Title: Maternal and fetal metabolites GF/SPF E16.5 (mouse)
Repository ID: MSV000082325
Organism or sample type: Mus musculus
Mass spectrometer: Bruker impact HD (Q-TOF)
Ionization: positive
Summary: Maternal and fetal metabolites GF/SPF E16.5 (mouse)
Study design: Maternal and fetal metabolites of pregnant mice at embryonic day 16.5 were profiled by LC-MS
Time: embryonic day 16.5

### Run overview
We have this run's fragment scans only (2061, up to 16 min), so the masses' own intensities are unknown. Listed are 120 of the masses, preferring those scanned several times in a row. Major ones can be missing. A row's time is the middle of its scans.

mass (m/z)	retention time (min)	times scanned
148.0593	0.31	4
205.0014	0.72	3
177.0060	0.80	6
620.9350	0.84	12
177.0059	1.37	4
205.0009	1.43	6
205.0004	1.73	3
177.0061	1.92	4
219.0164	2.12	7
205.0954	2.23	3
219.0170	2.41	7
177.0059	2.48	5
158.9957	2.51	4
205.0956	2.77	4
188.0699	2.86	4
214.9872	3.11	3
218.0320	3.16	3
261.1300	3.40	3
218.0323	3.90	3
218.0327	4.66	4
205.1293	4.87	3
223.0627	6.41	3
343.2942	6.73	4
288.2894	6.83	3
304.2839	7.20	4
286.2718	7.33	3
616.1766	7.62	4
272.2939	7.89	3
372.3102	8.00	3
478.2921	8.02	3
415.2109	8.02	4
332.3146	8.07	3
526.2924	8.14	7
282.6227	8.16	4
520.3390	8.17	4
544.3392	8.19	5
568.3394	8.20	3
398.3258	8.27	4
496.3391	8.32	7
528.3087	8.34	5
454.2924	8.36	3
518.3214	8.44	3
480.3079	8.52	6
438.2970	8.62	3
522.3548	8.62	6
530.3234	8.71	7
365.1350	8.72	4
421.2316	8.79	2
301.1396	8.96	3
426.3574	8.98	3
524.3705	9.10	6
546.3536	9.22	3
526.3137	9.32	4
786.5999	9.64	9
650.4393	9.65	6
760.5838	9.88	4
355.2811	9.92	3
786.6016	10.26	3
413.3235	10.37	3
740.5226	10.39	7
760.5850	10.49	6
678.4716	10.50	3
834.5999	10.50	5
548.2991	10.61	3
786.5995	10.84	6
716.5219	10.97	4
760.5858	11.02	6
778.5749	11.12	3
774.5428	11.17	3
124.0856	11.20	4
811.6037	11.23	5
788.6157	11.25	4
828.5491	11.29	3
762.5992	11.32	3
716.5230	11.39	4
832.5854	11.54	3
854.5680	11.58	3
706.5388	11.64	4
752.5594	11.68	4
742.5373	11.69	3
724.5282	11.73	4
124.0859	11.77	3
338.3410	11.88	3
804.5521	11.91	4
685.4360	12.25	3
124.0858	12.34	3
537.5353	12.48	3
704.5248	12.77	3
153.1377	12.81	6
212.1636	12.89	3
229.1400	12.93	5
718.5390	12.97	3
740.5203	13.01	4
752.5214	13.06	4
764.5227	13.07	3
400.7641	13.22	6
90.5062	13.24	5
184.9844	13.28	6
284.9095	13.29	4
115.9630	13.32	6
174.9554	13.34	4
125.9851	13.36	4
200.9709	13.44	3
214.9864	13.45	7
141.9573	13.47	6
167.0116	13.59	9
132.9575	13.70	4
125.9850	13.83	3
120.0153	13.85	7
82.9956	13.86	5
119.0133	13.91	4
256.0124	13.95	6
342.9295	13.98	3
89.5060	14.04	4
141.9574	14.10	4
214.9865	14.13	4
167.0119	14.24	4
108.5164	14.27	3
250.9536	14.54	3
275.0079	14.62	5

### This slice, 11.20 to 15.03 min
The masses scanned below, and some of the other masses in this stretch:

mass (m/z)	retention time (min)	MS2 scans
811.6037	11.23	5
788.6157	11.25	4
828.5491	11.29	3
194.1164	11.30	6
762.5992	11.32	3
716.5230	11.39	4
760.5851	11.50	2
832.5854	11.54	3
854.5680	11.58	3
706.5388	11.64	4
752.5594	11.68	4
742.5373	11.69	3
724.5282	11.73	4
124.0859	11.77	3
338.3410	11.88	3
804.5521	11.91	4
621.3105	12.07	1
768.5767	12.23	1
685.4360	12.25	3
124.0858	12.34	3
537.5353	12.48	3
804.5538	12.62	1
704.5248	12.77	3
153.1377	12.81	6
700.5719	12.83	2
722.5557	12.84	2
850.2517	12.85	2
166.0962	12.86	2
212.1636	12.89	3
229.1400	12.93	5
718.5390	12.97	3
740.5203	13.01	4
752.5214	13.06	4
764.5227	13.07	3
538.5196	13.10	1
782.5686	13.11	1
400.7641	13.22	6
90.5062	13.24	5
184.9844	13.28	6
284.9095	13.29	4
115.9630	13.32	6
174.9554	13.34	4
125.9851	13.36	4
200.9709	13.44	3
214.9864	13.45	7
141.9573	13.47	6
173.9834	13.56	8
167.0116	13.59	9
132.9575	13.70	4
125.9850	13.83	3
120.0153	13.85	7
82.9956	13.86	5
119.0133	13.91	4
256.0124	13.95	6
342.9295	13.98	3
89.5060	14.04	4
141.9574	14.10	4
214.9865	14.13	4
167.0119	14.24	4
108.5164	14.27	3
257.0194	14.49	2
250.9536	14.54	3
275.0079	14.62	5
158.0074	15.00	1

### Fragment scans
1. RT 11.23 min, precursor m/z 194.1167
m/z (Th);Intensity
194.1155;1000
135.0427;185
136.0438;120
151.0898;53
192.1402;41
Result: Ion formula probably C11H16NO2+.

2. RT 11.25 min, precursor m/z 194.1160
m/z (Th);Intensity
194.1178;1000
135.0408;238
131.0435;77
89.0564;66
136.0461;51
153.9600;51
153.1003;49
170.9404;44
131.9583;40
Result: The ion is C11H16NO2+. A better scan would help confirm this.

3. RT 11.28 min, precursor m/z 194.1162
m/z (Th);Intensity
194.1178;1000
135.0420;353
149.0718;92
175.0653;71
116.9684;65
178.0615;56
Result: The ion is C11H16NO2+. A better scan would help confirm this.

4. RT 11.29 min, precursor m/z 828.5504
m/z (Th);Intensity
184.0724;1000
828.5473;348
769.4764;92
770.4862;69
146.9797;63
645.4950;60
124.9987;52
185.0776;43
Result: Ion formula probably C46H80NNaO8P+. Likely class: Glycerophospholipids.
Fragment ions: 769.4764 C43H71NaO8P+ (C3H9N lost); 828.5473 precursor

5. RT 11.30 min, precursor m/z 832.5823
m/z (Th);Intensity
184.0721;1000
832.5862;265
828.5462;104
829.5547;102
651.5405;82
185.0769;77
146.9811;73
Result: Ion C48H83NO8P+, likely [M+H]+ of C48H82NO8P; structure open. Likely class: Glycerophospholipids.
Fragment ions: 184.0721 C5H15NO4P+; 832.5862 precursor

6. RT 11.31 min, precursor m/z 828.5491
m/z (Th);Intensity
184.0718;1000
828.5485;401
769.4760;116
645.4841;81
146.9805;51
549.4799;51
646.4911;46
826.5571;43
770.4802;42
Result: Ion formula probably C46H80NNaO8P+. A better scan would help confirm this.
Fragment ions: 146.9805 C2H5NaO4P+; 769.4760 C43H71NaO8P+ (C3H9N lost); 828.5485 precursor

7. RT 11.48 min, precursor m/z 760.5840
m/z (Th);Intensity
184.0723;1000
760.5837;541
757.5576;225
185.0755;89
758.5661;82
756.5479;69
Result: Ion C42H83NO8P+, likely [M+H]+ of C42H82NO8P; structure open. Likely class: Glycerophospholipids.
Fragment ions: 184.0723 C5H15NO4P+; 760.5837 precursor

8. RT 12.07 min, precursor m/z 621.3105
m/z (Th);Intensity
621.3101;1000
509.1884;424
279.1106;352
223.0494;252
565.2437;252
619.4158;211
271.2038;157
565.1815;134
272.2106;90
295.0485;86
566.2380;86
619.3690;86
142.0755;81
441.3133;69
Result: The ion is C33H51O7P2+. A better scan would help confirm this.

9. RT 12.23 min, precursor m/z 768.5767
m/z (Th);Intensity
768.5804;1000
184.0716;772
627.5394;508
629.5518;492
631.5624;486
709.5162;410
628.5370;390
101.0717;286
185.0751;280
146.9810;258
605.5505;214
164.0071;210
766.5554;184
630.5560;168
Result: Not annotated.

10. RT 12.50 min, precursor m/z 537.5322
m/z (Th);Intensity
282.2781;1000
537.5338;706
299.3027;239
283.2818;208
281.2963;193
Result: Tentatively N-[2-(hexadecanoylamino)ethyl]hexadecanamide, CCCCCCCCCCCCCCCC(=O)NCCNC(=O)CCCCCCCCCCCCCCC or a related isomer (C34H68N2O2, [M+H]+). Likely class: Fatty Acyls.
Fragment ions: 281.2963 C18H37N2+; 282.2781 C18H36NO+; 299.3027 C18H39N2O+; 537.5338 precursor

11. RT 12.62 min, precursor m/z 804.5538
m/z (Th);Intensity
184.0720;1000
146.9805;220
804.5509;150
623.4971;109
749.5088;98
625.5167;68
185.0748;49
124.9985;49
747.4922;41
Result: Probably PC 38:7, C46H78NO8P, as [M+H]+. A better scan would help confirm this.
Fragment ions: 124.9985 C2H6O4P+; 184.0720 C5H15NO4P+; 747.4922 C43H72O8P+ (C3H7N lost); 749.5088 C43H74O8P+ (C3H5N lost); 804.5509 precursor

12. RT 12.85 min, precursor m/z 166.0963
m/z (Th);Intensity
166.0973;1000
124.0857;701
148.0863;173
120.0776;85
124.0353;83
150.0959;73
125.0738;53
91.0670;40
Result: Precursor loses H2O to 148.0863, C2H2O to 124.0857. Ranked ion formulas (unconfirmed): C8H12N3O+ 0.68. If right, neutral C8H11N3O, [M+H]+. Assuming C8H12N3O+: assigned ions: 148.0863 C8H10N3+, 124.0857 C6H10N3+.

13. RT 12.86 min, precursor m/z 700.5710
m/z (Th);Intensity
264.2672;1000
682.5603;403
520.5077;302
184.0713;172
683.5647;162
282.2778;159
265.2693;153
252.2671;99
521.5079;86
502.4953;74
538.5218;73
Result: Lipid: HexCer 18:1;O2/16:0 (C40H77NO8, [M+H]+).
Fragment ions: 252.2671 C17H34N+; 264.2672 C18H34N+; 282.2778 C18H36NO+; 502.4953 C34H64NO+; 520.5077 C34H66NO2+; 521.5079 C38H65+; 682.5603 C40H76NO7+ (H2O lost)

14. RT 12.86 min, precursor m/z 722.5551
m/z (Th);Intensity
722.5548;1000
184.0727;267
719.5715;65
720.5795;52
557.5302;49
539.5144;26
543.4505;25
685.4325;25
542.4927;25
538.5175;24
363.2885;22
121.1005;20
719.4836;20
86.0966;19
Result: Elutes with scan 13, and together they fit one molecule, C40H77NO8, as [M+H]+ there and [M+Na]+ here. From this scan alone: Unassigned.

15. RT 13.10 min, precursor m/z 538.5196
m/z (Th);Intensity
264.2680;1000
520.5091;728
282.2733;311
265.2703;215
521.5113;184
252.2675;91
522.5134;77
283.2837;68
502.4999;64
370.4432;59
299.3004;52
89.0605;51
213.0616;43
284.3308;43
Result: Precursor loses H2O to 520.5091.

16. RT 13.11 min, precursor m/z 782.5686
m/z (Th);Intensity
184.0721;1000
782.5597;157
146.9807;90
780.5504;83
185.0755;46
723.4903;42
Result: Ion formula probably C44H81NO8P+.
Fragment ions: 184.0721 C5H15NO4P+; 723.4903 C41H72O8P+ (C3H9N lost); 782.5597 precursor

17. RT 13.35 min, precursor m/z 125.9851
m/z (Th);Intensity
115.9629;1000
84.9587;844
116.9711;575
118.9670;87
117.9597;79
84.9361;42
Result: Likely inorganic or metal-containing ion.

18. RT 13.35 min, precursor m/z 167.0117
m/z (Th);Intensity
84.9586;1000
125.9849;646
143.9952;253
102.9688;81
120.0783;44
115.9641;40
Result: Likely inorganic or metal-containing ion.

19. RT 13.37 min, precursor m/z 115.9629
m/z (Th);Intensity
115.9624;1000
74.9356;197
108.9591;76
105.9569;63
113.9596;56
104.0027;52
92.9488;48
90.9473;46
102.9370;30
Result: Likely inorganic or metal-containing ion. A better scan would help confirm this.

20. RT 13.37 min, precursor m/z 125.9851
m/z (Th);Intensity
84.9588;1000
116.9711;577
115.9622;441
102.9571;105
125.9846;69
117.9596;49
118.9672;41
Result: Likely inorganic or metal-containing ion.

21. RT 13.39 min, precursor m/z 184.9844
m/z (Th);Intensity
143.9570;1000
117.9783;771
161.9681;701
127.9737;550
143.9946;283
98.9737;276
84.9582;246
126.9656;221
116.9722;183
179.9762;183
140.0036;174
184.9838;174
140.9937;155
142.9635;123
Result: Likely inorganic or metal-containing ion.

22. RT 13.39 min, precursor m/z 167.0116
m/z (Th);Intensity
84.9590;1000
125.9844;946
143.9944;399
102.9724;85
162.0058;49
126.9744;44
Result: Likely inorganic or metal-containing ion.

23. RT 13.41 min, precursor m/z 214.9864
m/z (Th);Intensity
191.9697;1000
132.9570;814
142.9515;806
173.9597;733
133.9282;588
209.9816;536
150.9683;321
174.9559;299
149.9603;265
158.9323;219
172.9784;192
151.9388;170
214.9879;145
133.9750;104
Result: Likely inorganic or metal-containing ion.

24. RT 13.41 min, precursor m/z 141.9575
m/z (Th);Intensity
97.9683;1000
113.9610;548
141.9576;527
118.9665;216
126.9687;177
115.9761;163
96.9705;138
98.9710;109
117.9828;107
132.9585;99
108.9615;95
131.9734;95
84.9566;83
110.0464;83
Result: Likely inorganic or metal-containing ion.

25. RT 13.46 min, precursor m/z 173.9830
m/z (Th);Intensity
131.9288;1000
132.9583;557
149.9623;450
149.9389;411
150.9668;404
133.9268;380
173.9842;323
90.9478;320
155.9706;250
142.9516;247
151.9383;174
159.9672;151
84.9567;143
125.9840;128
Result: Likely inorganic or metal-containing ion.

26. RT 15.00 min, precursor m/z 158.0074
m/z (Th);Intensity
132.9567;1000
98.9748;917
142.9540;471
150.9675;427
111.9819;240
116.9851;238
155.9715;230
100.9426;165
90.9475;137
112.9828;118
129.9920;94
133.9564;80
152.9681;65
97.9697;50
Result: Likely inorganic or metal-containing ion.

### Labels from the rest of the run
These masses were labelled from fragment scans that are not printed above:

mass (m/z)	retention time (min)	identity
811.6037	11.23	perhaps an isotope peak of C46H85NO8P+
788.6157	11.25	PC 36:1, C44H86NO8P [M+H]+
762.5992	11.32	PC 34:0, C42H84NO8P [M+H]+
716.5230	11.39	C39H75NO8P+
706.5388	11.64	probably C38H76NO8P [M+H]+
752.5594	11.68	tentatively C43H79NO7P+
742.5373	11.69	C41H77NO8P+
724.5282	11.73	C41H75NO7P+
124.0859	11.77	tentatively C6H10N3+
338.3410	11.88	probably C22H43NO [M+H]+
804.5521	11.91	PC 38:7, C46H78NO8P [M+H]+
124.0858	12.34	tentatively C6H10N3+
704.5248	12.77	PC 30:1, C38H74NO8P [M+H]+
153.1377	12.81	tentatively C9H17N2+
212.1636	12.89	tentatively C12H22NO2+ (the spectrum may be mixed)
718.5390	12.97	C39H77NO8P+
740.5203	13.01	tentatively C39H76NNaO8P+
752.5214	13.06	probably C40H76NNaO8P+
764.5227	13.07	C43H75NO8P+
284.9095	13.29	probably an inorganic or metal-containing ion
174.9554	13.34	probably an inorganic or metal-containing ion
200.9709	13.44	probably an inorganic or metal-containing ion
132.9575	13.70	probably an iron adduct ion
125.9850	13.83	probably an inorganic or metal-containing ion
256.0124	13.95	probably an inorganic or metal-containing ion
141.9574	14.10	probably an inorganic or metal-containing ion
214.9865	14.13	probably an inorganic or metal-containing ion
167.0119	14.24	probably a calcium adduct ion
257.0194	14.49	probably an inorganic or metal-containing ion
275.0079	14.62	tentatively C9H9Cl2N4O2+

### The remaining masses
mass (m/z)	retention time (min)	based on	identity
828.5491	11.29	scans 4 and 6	tentatively C46H80NNaO8P+
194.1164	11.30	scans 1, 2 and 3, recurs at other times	tentatively C11H16NO2+ (perhaps background, or a peak's tail)
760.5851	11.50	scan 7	probably C42H82NO8P [M+H]+
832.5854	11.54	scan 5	probably C48H82NO8P [M+H]+
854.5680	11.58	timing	probably [M+Na]+ of the molecule that gives 832.5854 (C48H82NO8P)
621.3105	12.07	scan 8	probably C33H51O7P2+
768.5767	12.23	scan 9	unlabelled
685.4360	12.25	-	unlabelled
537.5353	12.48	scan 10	tentatively N-[2-(hexadecanoylamino)ethyl]hexadecanamide or an isomer, C34H68N2O2 [M+H]+, usually a lab contaminant
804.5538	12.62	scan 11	likely PC 38:7, C46H78NO8P [M+H]+
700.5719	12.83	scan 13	HexCer 18:1;O2/16:0, C40H77NO8 [M+H]+
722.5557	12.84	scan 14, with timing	probably [M+Na]+ of the molecule that gives 700.5719 (HexCer 18:1;O2/16:0)
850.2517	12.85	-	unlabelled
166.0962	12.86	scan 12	unlabelled
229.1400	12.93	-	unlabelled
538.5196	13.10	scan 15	unlabelled
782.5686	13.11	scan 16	tentatively C44H81NO8P+
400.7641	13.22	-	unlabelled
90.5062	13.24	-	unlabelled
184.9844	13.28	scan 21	probably an inorganic or metal-containing ion
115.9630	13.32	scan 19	probably an inorganic or metal-containing ion
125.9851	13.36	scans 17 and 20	probably an inorganic or metal-containing ion
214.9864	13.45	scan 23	probably an inorganic or metal-containing ion
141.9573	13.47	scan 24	probably an inorganic or metal-containing ion
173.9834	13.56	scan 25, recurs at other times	probably an inorganic or metal-containing ion (perhaps background, or a peak's tail)
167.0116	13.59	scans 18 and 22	probably an inorganic or metal-containing ion
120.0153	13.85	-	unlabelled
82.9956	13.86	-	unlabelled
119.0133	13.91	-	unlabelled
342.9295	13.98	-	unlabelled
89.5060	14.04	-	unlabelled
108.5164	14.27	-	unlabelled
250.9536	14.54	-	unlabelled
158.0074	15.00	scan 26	probably an inorganic or metal-containing ion

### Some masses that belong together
- At 11.54 min, 2 masses probably come from one molecule, C48H82NO8P: 832.5854 [M+H]+ and 854.5680 [M+Na]+.
- At 12.83 min, 2 masses probably come from one molecule, HexCer 18:1;O2/16:0 (C40H77NO8): 700.5719 [M+H]+ and 722.5557 [M+Na]+.